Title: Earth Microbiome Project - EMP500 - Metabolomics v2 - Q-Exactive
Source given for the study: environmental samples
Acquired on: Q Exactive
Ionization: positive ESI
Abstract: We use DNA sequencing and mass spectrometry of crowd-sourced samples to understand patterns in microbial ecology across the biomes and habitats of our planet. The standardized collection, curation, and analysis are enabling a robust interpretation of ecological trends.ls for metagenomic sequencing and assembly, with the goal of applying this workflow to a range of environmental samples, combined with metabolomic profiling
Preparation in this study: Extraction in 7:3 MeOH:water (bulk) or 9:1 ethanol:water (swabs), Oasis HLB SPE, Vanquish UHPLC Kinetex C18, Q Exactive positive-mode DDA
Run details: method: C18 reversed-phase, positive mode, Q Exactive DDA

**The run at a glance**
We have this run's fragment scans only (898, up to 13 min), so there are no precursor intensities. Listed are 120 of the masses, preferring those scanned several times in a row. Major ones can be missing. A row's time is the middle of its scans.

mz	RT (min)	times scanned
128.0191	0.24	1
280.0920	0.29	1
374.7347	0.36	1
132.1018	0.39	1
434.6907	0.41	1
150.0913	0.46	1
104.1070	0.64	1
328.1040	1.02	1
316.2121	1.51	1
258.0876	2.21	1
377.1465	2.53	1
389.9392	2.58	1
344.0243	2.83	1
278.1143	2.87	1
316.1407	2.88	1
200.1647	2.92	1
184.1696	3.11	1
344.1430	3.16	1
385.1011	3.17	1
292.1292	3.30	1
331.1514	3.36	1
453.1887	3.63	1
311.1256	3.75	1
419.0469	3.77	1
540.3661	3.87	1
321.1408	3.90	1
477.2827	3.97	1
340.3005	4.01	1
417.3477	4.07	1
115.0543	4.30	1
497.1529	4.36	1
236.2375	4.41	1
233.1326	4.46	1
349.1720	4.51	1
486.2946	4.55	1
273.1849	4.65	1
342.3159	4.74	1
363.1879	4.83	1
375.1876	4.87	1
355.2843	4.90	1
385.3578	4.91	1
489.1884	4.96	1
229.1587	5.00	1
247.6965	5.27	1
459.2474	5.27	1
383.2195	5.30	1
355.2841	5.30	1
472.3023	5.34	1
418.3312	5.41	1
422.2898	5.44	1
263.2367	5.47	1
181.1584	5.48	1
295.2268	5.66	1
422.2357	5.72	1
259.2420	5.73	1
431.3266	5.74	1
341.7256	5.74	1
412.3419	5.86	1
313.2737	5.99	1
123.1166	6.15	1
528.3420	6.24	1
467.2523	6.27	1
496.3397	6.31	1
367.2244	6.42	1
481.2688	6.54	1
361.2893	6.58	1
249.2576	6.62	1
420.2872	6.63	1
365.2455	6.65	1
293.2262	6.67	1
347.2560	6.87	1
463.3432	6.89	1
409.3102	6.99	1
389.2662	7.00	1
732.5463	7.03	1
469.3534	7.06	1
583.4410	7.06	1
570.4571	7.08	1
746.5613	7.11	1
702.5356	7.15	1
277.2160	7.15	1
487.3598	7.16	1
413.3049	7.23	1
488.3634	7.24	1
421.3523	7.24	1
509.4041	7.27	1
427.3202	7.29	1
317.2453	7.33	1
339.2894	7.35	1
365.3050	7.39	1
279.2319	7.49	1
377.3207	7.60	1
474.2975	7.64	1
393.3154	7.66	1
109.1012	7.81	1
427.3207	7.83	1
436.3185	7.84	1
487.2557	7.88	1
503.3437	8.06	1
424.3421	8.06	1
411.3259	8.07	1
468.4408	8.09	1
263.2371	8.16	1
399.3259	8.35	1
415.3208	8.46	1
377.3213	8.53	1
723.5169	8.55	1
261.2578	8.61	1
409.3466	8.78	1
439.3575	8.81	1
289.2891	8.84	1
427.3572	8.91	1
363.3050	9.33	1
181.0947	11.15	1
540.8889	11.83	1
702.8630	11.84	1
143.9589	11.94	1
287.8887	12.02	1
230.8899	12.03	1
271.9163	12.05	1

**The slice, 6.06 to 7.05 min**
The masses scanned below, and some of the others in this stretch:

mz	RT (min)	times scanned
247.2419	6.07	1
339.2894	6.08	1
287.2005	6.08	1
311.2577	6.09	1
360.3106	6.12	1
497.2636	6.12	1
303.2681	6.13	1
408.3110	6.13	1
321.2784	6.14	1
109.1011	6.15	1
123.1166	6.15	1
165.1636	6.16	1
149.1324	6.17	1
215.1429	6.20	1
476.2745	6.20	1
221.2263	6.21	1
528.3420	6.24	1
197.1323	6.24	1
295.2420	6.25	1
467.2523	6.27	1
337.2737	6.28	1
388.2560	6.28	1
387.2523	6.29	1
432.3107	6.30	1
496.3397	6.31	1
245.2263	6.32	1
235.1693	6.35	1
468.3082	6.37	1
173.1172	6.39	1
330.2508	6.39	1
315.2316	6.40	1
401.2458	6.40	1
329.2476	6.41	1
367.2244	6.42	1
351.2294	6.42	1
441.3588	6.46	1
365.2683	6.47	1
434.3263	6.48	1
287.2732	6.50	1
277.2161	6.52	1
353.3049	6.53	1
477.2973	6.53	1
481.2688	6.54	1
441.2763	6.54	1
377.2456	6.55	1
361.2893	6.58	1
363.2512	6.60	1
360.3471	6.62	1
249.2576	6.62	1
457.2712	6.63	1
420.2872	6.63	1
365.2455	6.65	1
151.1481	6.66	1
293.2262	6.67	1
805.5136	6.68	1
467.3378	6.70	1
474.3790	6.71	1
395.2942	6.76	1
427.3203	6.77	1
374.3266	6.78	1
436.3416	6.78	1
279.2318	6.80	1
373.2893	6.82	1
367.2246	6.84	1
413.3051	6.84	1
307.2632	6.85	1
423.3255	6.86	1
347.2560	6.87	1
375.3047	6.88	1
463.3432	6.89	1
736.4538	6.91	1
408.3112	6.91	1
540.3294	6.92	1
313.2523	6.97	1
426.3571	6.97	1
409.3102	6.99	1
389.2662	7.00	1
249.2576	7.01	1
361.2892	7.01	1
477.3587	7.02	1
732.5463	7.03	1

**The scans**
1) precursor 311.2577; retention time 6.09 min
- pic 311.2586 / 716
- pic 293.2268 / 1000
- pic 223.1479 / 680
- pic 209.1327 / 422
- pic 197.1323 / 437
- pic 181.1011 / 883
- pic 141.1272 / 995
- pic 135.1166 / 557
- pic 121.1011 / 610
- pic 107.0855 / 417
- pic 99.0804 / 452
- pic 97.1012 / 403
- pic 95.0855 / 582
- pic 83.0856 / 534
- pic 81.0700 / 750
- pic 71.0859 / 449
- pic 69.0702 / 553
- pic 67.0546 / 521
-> Composition C19H35O3+; not identified further. Class: Glycerolipids.
Fragment ions: 311.2586 C19H35O3+ precursor | 141.1272 C9H17O+ | 135.1166 C10H15+ | 107.0855 C8H11+ | 99.0804 C6H11O+ | 97.1012 C7H13+ | 95.0855 C7H11+ | 83.0856 C6H11+ | 81.0700 C6H9+ | 71.0859 C5H11+ | 69.0702 C5H9+ | 67.0546 C5H7+

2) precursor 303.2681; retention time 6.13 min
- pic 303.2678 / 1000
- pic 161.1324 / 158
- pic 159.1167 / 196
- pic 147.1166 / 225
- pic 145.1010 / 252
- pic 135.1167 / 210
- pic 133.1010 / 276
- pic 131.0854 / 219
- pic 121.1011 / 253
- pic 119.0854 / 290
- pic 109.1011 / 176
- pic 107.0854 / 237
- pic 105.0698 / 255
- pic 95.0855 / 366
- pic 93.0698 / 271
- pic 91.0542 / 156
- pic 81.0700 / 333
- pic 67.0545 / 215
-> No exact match. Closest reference: FA 20:3 ([M+H-H2O]+ 289.2526), shifted by +14.0157 (+CH2). That gives C21H35O+. Suggests one more CH2 (methylated form or homolog).
Fragment ions: 303.2678 C21H35O+ precursor | 161.1324 C12H17+ | 159.1167 C12H15+ | 147.1166 C11H15+ | 145.1010 C11H13+ | 135.1167 C10H15+ | 133.1010 C10H13+ | 131.0854 C10H11+ | 119.0854 C9H11+ | 109.1011 C8H13+ | 107.0854 C8H11+ | 105.0698 C8H9+ | 95.0855 C7H11+ | 93.0698 C7H9+ | 91.0542 C7H7+ | 81.0700 C6H9+ | 67.0545 C5H7+

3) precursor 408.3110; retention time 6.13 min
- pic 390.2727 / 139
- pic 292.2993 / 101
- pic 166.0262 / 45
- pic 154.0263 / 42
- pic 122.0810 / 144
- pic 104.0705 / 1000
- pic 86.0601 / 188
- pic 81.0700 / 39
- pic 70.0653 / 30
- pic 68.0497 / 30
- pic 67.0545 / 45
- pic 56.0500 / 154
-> C24H42NO4+; most likely C24H41NO4 as [M+H]+. No structure assigned.
Structure candidates for C24H41NO4 [M+H]+, most likely first: [bis(2-hydroxyethyl)amino] icosa-5,8,11,14-tetraenoate, CCCCCC=CCC=CCC=CCC=CCCCC(=O)ON(CCO)CCO (24%) | other (76%)
Fragment ions: 292.2993 C20H38N+ | 122.0810 C4H12NO3+ | 104.0705 C4H10NO2+ | 86.0601 C4H8NO+ | 67.0545 C5H7+ | 56.0500 C3H6N+

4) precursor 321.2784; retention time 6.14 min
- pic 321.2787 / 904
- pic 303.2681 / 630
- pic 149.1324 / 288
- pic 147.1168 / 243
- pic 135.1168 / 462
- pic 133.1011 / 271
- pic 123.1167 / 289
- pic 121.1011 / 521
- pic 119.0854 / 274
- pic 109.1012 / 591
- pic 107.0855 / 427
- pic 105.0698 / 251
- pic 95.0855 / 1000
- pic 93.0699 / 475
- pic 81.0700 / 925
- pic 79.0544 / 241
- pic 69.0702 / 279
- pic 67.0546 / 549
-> Tentatively the lipid FA 21:3 (C21H36O2, [M+H]+).
Fragment ions: 321.2787 C21H37O2+ precursor | 303.2681 C21H35O+ (H2O lost) | 149.1324 C11H17+ | 147.1168 C11H15+ | 135.1168 C10H15+ | 133.1011 C10H13+ | 123.1167 C9H15+ | 119.0854 C9H11+ | 109.1012 C8H13+ | 107.0855 C8H11+ | 105.0698 C8H9+ | 95.0855 C7H11+ | 93.0699 C7H9+ | 81.0700 C6H9+ | 79.0544 C6H7+ | 69.0702 C5H9+ | 67.0546 C5H7+

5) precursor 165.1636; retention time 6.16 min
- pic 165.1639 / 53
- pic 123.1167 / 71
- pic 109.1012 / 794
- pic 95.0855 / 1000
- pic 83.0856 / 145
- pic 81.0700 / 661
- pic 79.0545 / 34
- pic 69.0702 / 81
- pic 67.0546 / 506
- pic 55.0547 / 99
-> Composition C12H21+; not identified further.
Fragment ions: 165.1639 C12H21+ precursor | 123.1167 C9H15+ (C3H6 lost) | 109.1012 C8H13+ (C4H8 lost) | 95.0855 C7H11+ (C5H10 lost) | 83.0856 C6H11+ (C6H10 lost) | 81.0700 C6H9+ (C6H12 lost) | 69.0702 C5H9+ (C7H12 lost) | 67.0546 C5H7+ (C7H14 lost) | 55.0547 C4H7+

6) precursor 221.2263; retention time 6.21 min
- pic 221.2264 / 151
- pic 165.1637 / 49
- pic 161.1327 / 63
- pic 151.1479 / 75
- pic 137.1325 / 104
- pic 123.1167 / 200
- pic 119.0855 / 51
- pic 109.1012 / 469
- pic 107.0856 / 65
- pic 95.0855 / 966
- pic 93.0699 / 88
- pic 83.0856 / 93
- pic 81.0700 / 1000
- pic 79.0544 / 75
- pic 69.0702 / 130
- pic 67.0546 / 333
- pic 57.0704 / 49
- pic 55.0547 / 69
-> Composition C16H29+; not identified further.
Fragment ions: 221.2264 C16H29+ precursor | 165.1637 C12H21+ (C4H8 lost) | 151.1479 C11H19+ (C5H10 lost) | 137.1325 C10H17+ (C6H12 lost) | 123.1167 C9H15+ (C7H14 lost) | 109.1012 C8H13+ | 107.0856 C8H11+ | 95.0855 C7H11+ | 93.0699 C7H9+ | 83.0856 C6H11+ | 81.0700 C6H9+ | 79.0544 C6H7+ | 69.0702 C5H9+ | 67.0546 C5H7+ | 57.0704 C4H9+ | 55.0547 C4H7+

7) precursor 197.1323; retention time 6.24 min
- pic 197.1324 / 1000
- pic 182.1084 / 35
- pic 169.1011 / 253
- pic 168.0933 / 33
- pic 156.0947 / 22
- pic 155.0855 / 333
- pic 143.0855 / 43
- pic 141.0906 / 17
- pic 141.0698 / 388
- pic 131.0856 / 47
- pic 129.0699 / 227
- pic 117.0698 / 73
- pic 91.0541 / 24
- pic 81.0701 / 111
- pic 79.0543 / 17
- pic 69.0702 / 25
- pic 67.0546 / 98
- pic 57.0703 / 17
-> Composition C15H17+; not identified further.
Fragment ions: 197.1324 C15H17+ precursor | 169.1011 C13H13+ (C2H4 lost) | 155.0855 C12H11+ (C3H6 lost) | 143.0855 C11H11+ (C4H6 lost) | 141.0698 C11H9+ (C4H8 lost) | 131.0856 C10H11+ (C5H6 lost) | 129.0699 C10H9+ (C5H8 lost) | 117.0698 C9H9+ (C6H8 lost) | 91.0541 C7H7+ | 81.0701 C6H9+ | 79.0543 C6H7+ | 69.0702 C5H9+ | 67.0546 C5H7+ | 57.0703 C4H9+

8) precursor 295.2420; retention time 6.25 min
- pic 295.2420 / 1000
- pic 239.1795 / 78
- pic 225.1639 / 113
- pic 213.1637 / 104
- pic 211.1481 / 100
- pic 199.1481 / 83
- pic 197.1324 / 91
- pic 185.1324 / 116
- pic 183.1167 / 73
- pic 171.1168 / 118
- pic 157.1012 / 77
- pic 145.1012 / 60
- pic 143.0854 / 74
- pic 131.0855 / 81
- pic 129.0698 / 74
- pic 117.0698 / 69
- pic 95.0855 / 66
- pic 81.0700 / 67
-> Composition C22H31+; not identified further.
Fragment ions: 295.2420 C22H31+ precursor | 239.1795 C18H23+ (C4H8 lost) | 225.1639 C17H21+ (C5H10 lost) | 213.1637 C16H21+ (C6H10 lost) | 211.1481 C16H19+ (C6H12 lost) | 199.1481 C15H19+ (C7H12 lost) | 197.1324 C15H17+ (C7H14 lost) | 185.1324 C14H17+ | 183.1167 C14H15+ | 171.1168 C13H15+ | 157.1012 C12H13+ | 145.1012 C11H13+ | 143.0854 C11H11+ | 131.0855 C10H11+ | 129.0698 C10H9+ | 117.0698 C9H9+ | 95.0855 C7H11+ | 81.0700 C6H9+

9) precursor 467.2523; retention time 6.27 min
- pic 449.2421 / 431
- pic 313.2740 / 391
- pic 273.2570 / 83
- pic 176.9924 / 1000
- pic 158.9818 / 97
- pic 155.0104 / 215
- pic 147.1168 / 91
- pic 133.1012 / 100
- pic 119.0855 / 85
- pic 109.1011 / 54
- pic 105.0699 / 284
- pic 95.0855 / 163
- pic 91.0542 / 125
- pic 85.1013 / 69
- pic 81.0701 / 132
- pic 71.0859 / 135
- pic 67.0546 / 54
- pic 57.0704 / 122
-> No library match. Candidate ion formulas, none certain: C23H41NaO6P+ 0.69. The first would be C23H41O6P as [M+Na]+. Under C23H41NaO6P+: fragment formulas: 449.2421 C23H39NaO5P+, 313.2740 C19H37O3+, 273.2570 C20H33+, 176.9924 C3H7NaO5P+, 158.9818 C3H5NaO4P+, 147.1168 C11H15+, 133.1012 C10H13+, 119.0855 C9H11+, 109.1011 C8H13+, 105.0699 C8H9+, 95.0855 C7H11+, 91.0542 C7H7+, 85.1013 C6H13+, 81.0701 C6H9+, 71.0859 C5H11+, 67.0546 C5H7+, 57.0704 C4H9+. Losses from the precursor: H2O to 449.2421.

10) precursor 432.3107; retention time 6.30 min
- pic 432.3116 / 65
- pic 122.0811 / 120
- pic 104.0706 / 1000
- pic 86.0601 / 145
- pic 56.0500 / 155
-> Composition C26H42NO4+; not identified further.
Fragment ions: 432.3116 C26H42NO4+ precursor | 122.0811 C4H12NO3+ | 104.0706 C4H10NO2+ | 86.0601 C4H8NO+ | 56.0500 C3H6N+

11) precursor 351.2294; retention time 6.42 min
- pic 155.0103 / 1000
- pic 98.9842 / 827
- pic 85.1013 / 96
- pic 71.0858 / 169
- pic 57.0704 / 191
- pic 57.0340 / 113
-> Composition C22H32NaO2+; not identified further. Another ion of the same compound would help confirm this.
Fragment ions: 85.1013 C6H13+ | 71.0858 C5H11+ | 57.0704 C4H9+ | 57.0340 C3H5O+

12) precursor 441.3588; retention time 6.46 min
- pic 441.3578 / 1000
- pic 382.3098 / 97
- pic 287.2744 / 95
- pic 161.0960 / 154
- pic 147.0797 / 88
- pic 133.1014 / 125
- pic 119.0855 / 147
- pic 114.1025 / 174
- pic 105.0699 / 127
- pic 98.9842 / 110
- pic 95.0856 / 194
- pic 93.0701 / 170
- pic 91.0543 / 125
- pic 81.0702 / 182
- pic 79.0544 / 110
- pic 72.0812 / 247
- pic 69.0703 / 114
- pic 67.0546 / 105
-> C27H45N4O+; most likely C27H44N4O as [M+H]+. No structure assigned.
Fragment ions: 441.3578 C27H45N4O+ precursor | 382.3098 C26H40NO+ (CH5N3 lost) | 161.0960 C11H13O+ | 147.0797 C10H11O+ | 133.1014 C10H13+ | 119.0855 C9H11+ | 114.1025 C5H12N3+ | 105.0699 C8H9+ | 95.0856 C7H11+ | 93.0701 C7H9+ | 91.0543 C7H7+ | 81.0702 C6H9+ | 79.0544 C6H7+ | 72.0812 C4H10N+ | 69.0703 C5H9+ | 67.0546 C5H7+

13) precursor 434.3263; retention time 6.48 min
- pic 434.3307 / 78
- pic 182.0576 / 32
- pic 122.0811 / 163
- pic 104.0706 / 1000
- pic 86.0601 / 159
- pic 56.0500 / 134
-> Composition C26H44NO4+; not identified further.
Fragment ions: 434.3307 C26H44NO4+ precursor | 122.0811 C4H12NO3+ | 104.0706 C4H10NO2+ | 86.0601 C4H8NO+ | 56.0500 C3H6N+

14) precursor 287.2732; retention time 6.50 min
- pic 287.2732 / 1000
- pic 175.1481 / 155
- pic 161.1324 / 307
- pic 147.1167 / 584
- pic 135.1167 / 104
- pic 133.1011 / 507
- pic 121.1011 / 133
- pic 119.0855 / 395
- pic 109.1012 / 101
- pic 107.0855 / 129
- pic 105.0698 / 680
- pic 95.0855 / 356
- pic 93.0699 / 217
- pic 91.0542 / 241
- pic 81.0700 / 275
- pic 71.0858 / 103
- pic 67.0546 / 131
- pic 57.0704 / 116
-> Composition C21H35+; not identified further.
Fragment ions: 287.2732 C21H35+ precursor | 175.1481 C13H19+ | 161.1324 C12H17+ | 147.1167 C11H15+ | 135.1167 C10H15+ | 133.1011 C10H13+ | 119.0855 C9H11+ | 109.1012 C8H13+ | 107.0855 C8H11+ | 105.0698 C8H9+ | 95.0855 C7H11+ | 93.0699 C7H9+ | 91.0542 C7H7+ | 81.0700 C6H9+ | 71.0858 C5H11+ | 67.0546 C5H7+ | 57.0704 C4H9+

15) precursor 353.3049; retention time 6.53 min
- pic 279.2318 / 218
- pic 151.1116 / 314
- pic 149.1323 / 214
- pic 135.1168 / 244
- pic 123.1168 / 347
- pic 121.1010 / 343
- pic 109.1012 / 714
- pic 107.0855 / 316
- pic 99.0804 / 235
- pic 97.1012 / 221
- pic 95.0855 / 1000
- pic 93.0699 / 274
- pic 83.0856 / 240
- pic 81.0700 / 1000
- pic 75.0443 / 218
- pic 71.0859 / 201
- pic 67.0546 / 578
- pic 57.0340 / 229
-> Level 3: related to FA 22:1, with +O -H2 (+13.9793 Da). Ion C22H41O3+, neutral C22H40O3. Reads as CH2 oxidized to a carbonyl. The formula is firmer than the structure.
Fragment ions: 151.1116 C10H15O+ | 149.1323 C11H17+ | 135.1168 C10H15+ | 123.1168 C9H15+ | 109.1012 C8H13+ | 107.0855 C8H11+ | 99.0804 C6H11O+ | 97.1012 C7H13+ | 95.0855 C7H11+ | 93.0699 C7H9+ | 83.0856 C6H11+ | 81.0700 C6H9+ | 71.0859 C5H11+ | 67.0546 C5H7+ | 57.0340 C3H5O+

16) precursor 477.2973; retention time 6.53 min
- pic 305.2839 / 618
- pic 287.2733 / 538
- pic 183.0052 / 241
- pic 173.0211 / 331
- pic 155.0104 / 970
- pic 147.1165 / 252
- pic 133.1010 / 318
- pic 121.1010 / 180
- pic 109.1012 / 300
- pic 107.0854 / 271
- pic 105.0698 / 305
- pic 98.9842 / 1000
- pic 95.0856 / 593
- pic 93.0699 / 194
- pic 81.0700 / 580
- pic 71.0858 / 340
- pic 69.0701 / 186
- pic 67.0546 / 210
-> Ion formula probably C29H42NaO4+. Another ion of the same compound would help confirm this.
Fragment ions: 305.2839 C21H37O+ | 287.2733 C21H35+ | 173.0211 C8H6NaO3+ | 147.1165 C11H15+ | 133.1010 C10H13+ | 109.1012 C8H13+ | 107.0854 C8H11+ | 105.0698 C8H9+ | 95.0856 C7H11+ | 93.0699 C7H9+ | 81.0700 C6H9+ | 71.0858 C5H11+ | 69.0701 C5H9+ | 67.0546 C5H7+

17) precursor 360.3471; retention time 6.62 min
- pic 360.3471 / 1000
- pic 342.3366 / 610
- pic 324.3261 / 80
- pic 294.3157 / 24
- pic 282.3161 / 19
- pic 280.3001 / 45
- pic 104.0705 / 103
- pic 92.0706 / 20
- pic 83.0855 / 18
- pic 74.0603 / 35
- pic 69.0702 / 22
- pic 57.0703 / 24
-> C21H46NO3+; most likely C21H45NO3 as [M+H]+. No structure assigned.
Structure candidates for C21H45NO3 [M+H]+, most likely first: 3-(2-hydroxyoctadecylamino)propane-1,2-diol, CCCCCCCCCCCCCCCCC(O)CNCC(O)CO (21%) | other (79%)
Fragment ions: 360.3471 C21H46NO3+ precursor | 342.3366 C21H44NO2+ (H2O lost) | 324.3261 C21H42NO+ (2 H2O lost) | 280.3001 C19H38N+ | 104.0705 C4H10NO2+ | 74.0603 C3H8NO+

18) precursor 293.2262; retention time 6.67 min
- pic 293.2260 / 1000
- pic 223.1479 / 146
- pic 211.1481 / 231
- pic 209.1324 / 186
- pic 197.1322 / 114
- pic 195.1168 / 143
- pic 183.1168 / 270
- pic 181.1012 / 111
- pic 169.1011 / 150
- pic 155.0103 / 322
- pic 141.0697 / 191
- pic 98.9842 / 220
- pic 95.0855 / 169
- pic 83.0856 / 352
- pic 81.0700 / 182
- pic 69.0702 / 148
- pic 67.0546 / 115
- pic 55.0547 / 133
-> Composition C22H29+; not identified further.
Fragment ions: 293.2260 C22H29+ precursor | 223.1479 C17H19+ (C5H10 lost) | 211.1481 C16H19+ (C6H10 lost) | 209.1324 C16H17+ (C6H12 lost) | 197.1322 C15H17+ (C7H12 lost) | 195.1168 C15H15+ (C7H14 lost) | 183.1168 C14H15+ | 181.1012 C14H13+ | 169.1011 C13H13+ | 141.0697 C11H9+ | 95.0855 C7H11+ | 83.0856 C6H11+ | 81.0700 C6H9+ | 69.0702 C5H9+ | 67.0546 C5H7+ | 55.0547 C4H7+

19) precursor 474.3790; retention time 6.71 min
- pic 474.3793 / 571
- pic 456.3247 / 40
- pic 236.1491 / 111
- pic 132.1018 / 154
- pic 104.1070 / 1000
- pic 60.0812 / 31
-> Ion formula probably C26H52NO6+. Another ion of the same compound would help confirm this.
Fragment ions: 474.3793 C26H52NO6+ precursor | 236.1491 C10H22NO5+ | 132.1018 C6H14NO2+ | 104.1070 C5H14NO+

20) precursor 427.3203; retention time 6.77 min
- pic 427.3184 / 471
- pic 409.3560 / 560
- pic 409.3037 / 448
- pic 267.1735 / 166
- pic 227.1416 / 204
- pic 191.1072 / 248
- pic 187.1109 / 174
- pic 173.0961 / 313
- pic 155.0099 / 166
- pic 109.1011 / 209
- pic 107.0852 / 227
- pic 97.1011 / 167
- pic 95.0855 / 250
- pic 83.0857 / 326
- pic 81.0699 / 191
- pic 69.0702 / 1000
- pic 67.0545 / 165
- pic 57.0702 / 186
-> Composition C28H43O3+; not identified further. Class: Steroids and steroid derivatives.
Fragment ions: 427.3184 C28H43O3+ precursor | 267.1735 C19H23O+ | 191.1072 C12H15O2+ | 187.1109 C13H15O+ | 173.0961 C12H13O+ | 109.1011 C8H13+ | 107.0852 C8H11+ | 97.1011 C7H13+ | 95.0855 C7H11+ | 83.0857 C6H11+ | 81.0699 C6H9+ | 69.0702 C5H9+ | 67.0545 C5H7+ | 57.0702 C4H9+

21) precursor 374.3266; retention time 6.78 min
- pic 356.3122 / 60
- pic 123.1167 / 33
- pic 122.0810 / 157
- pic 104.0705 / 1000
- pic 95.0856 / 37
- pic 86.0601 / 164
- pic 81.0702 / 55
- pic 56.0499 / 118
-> Composition C21H44NO4+; not identified further.
Fragment ions: 122.0810 C4H12NO3+ | 104.0705 C4H10NO2+ | 86.0601 C4H8NO+ | 81.0702 C6H9+ | 56.0499 C3H6N+

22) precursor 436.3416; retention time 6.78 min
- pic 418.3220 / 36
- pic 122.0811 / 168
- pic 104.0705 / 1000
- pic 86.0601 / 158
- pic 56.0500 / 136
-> C26H46NO4+; most likely C26H45NO4 as [M+H]+. No structure assigned.
Fragment ions: 122.0811 C4H12NO3+ | 104.0705 C4H10NO2+ | 86.0601 C4H8NO+ | 56.0500 C3H6N+

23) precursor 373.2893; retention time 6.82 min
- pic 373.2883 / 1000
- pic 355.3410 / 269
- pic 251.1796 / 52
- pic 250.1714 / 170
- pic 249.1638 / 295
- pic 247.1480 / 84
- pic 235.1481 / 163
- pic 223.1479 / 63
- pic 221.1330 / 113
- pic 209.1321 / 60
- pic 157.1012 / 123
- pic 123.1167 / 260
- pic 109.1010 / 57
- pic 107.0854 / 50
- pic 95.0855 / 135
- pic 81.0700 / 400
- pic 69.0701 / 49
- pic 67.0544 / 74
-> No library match. No confident formula. Small ions: 157.1012 C12H13+, 123.1167 C9H15+, 109.1010 C8H13+, 107.0854 C8H11+, 95.0855 C7H11+, 81.0700 C6H9+, 69.0701 C5H9+, 67.0544 C5H7+.

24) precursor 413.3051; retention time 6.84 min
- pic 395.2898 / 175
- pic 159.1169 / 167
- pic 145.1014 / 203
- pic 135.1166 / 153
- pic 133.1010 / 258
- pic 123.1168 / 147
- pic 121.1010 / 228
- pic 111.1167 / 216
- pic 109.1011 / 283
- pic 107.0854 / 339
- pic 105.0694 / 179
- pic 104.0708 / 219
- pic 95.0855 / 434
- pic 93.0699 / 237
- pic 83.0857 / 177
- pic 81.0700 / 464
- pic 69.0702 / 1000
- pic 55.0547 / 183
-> Composition C27H41O3+; not identified further. Class: Steroids and steroid derivatives.
Fragment ions: 159.1169 C12H15+ | 145.1014 C11H13+ | 135.1166 C10H15+ | 133.1010 C10H13+ | 123.1168 C9H15+ | 111.1167 C8H15+ | 109.1011 C8H13+ | 107.0854 C8H11+ | 105.0694 C8H9+ | 95.0855 C7H11+ | 93.0699 C7H9+ | 83.0857 C6H11+ | 81.0700 C6H9+ | 69.0702 C5H9+ | 55.0547 C4H7+

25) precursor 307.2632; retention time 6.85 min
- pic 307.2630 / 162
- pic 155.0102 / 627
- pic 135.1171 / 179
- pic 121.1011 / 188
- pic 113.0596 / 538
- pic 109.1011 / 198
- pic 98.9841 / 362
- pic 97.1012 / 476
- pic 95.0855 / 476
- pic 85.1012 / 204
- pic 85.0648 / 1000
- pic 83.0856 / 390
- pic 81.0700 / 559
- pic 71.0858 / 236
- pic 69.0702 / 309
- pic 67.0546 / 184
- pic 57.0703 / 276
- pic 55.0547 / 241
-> Composition C20H35O2+; not identified further.
Fragment ions: 307.2630 C20H35O2+ precursor | 135.1171 C10H15+ | 113.0596 C6H9O2+ | 109.1011 C8H13+ | 97.1012 C7H13+ | 95.0855 C7H11+ | 85.1012 C6H13+ | 85.0648 C5H9O+ | 83.0856 C6H11+ | 81.0700 C6H9+ | 71.0858 C5H11+ | 69.0702 C5H9+ | 67.0546 C5H7+ | 57.0703 C4H9+ | 55.0547 C4H7+

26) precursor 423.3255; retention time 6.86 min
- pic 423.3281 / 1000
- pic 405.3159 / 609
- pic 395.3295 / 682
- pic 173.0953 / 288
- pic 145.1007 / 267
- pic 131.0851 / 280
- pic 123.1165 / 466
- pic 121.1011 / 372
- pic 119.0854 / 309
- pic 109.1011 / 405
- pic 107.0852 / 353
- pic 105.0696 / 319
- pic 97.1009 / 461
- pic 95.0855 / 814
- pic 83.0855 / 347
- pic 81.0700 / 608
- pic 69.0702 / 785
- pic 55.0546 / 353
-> Composition C29H43O2+; not identified further. Class: Steroids and steroid derivatives.
Fragment ions: 423.3281 C29H43O2+ precursor | 405.3159 C29H41O+ (H2O lost) | 395.3295 C28H43O+ (CO lost) | 173.0953 C12H13O+ | 145.1007 C11H13+ | 131.0851 C10H11+ | 123.1165 C9H15+ | 119.0854 C9H11+ | 109.1011 C8H13+ | 107.0852 C8H11+ | 105.0696 C8H9+ | 97.1009 C7H13+ | 95.0855 C7H11+ | 83.0855 C6H11+ | 81.0700 C6H9+ | 69.0702 C5H9+ | 55.0546 C4H7+

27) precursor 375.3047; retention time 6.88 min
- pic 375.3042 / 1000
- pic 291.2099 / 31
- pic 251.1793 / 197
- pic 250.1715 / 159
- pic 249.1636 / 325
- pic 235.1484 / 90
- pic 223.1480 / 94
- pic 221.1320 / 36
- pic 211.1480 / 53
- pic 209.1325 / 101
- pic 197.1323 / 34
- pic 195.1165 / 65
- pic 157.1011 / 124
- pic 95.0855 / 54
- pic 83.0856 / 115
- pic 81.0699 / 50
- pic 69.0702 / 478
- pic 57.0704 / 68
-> Composition C28H39+; not identified further.
Fragment ions: 375.3042 C28H39+ precursor | 291.2099 C22H27+ (C6H12 lost) | 251.1793 C19H23+ | 250.1715 C19H22+• | 249.1636 C19H21+ | 235.1484 C18H19+ | 223.1480 C17H19+ | 221.1320 C17H17+ | 211.1480 C16H19+ | 209.1325 C16H17+ | 197.1323 C15H17+ | 195.1165 C15H15+ | 157.1011 C12H13+ | 95.0855 C7H11+ | 83.0856 C6H11+ | 81.0699 C6H9+ | 69.0702 C5H9+ | 57.0704 C4H9+

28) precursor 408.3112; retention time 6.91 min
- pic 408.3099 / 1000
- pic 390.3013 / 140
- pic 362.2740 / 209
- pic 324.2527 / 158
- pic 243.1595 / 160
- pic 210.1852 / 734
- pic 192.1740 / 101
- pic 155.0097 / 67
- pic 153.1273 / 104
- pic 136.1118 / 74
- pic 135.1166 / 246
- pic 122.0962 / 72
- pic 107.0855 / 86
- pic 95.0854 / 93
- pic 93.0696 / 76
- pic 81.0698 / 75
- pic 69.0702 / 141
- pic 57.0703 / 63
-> Composition C24H42NO4+; not identified further.
Fragment ions: 408.3099 C24H42NO4+ precursor | 390.3013 C24H40NO3+ (H2O lost) | 324.2527 C19H34NO3+ (C5H8O lost) | 243.1595 C13H23O4+ | 210.1852 C13H24NO+ | 192.1740 C13H22N+ | 153.1273 C10H17O+ | 136.1118 C9H14N+ | 135.1166 C10H15+ | 122.0962 C8H12N+ | 107.0855 C8H11+ | 95.0854 C7H11+ | 93.0696 C7H9+ | 81.0698 C6H9+ | 69.0702 C5H9+ | 57.0703 C4H9+

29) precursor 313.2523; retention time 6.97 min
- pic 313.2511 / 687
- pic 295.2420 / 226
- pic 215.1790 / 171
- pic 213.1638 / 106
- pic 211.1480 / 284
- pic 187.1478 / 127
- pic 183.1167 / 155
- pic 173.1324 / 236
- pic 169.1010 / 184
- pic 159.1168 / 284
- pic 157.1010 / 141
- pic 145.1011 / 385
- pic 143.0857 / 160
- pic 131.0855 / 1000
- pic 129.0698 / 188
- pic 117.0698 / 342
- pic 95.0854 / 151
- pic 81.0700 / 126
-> Composition C22H33O+; not identified further.
Fragment ions: 313.2511 C22H33O+ precursor | 295.2420 C22H31+ (H2O lost) | 215.1790 C16H23+ (C6H10O lost) | 213.1638 C16H21+ | 211.1480 C16H19+ | 187.1478 C14H19+ | 183.1167 C14H15+ | 173.1324 C13H17+ | 169.1010 C13H13+ | 159.1168 C12H15+ | 157.1010 C12H13+ | 145.1011 C11H13+ | 143.0857 C11H11+ | 131.0855 C10H11+ | 129.0698 C10H9+ | 117.0698 C9H9+ | 95.0854 C7H11+ | 81.0700 C6H9+

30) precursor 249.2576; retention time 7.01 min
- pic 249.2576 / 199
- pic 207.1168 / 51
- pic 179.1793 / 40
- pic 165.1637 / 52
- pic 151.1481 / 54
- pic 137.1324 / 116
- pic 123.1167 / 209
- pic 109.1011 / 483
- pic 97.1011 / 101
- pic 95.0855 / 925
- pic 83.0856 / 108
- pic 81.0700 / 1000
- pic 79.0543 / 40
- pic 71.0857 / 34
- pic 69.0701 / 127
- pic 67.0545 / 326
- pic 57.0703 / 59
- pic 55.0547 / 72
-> Composition C18H33+; not identified further.
Fragment ions: 249.2576 C18H33+ precursor | 179.1793 C13H23+ (C5H10 lost) | 165.1637 C12H21+ (C6H12 lost) | 151.1481 C11H19+ (C7H14 lost) | 137.1324 C10H17+ | 123.1167 C9H15+ | 109.1011 C8H13+ | 97.1011 C7H13+ | 95.0855 C7H11+ | 83.0856 C6H11+ | 81.0700 C6H9+ | 79.0543 C6H7+ | 69.0701 C5H9+ | 67.0545 C5H7+ | 57.0703 C4H9+ | 55.0547 C4H7+

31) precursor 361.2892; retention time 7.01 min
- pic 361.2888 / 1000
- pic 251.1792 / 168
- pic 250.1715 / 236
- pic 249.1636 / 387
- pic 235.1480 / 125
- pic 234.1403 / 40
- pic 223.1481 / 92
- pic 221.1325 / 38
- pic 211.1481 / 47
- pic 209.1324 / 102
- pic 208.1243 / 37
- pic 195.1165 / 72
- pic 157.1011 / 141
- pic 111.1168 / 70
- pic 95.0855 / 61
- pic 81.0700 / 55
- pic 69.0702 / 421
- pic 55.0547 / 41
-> Ion formula probably C27H37+.
Fragment ions: 361.2888 C27H37+ precursor | 251.1792 C19H23+ | 250.1715 C19H22+• | 249.1636 C19H21+ | 235.1480 C18H19+ | 223.1481 C17H19+ | 221.1325 C17H17+ | 211.1481 C16H19+ | 209.1324 C16H17+ | 195.1165 C15H15+ | 157.1011 C12H13+ | 111.1168 C8H15+ | 95.0855 C7H11+ | 81.0700 C6H9+ | 69.0702 C5H9+ | 55.0547 C4H7+

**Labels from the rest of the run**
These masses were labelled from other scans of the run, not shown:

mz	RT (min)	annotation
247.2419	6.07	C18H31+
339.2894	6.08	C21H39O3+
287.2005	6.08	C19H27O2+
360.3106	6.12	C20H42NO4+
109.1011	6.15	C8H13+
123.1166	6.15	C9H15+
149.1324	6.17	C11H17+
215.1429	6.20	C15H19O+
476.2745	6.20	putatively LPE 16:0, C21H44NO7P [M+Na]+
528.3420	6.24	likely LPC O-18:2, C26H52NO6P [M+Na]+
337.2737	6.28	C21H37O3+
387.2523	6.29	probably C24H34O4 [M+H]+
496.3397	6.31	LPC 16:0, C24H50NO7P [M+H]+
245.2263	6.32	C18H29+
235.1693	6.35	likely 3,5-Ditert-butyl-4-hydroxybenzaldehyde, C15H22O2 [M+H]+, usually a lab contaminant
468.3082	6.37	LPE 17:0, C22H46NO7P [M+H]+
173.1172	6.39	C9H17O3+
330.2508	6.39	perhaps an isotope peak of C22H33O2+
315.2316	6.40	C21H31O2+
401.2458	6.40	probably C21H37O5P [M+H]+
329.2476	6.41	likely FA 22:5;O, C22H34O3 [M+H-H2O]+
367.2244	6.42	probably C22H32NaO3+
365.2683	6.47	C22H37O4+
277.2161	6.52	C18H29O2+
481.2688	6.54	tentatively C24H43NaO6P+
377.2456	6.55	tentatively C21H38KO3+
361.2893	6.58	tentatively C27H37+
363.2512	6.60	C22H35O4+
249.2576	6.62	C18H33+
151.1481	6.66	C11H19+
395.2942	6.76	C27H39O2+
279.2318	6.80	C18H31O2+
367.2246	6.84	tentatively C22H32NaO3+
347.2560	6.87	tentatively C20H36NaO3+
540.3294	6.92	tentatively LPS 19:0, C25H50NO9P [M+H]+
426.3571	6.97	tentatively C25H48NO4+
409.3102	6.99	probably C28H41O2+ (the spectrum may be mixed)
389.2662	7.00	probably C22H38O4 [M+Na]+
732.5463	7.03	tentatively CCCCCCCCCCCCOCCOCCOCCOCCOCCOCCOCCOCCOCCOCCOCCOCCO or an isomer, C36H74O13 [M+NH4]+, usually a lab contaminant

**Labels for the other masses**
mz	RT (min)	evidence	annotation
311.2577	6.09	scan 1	C19H35O3+
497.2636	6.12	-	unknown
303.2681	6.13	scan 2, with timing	probably [M+H-H2O]+ of the molecule that gives 321.2784 (tentatively FA 21:3)
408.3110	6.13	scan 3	probably C24H41NO4 [M+H]+
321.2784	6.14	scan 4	tentatively FA 21:3, C21H36O2 [M+H]+
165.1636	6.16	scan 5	C12H21+
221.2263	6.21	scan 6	C16H29+
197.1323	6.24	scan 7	C15H17+
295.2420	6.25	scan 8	C22H31+
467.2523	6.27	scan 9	unknown
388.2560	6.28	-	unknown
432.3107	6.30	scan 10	C26H42NO4+
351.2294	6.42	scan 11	probably C22H32NaO2+
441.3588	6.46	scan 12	probably C27H44N4O [M+H]+
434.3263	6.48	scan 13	C26H44NO4+
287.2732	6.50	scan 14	C21H35+
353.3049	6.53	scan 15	C22H41O3+
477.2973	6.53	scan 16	tentatively C29H42NaO4+
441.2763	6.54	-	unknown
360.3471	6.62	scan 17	probably C21H45NO3 [M+H]+
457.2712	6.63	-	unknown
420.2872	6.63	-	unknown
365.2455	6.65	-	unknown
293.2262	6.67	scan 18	C22H29+
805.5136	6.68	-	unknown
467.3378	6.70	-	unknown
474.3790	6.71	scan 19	tentatively C26H52NO6+
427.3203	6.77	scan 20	C28H43O3+
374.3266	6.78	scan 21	C21H44NO4+
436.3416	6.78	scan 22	probably C26H45NO4 [M+H]+
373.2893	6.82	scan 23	unknown
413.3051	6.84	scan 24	C27H41O3+
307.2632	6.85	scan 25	C20H35O2+
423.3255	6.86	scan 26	C29H43O2+
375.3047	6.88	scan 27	C28H39+
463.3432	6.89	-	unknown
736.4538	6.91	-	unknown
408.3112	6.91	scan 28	C24H42NO4+
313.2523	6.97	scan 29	C22H33O+
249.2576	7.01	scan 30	C18H33+
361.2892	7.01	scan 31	tentatively C27H37+
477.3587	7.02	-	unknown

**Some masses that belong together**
- At 6.14 min, 2 masses probably come from one molecule, tentatively FA 21:3 (C21H36O2): 321.2784 [M+H]+ and 303.2681 [M+H-H2O]+.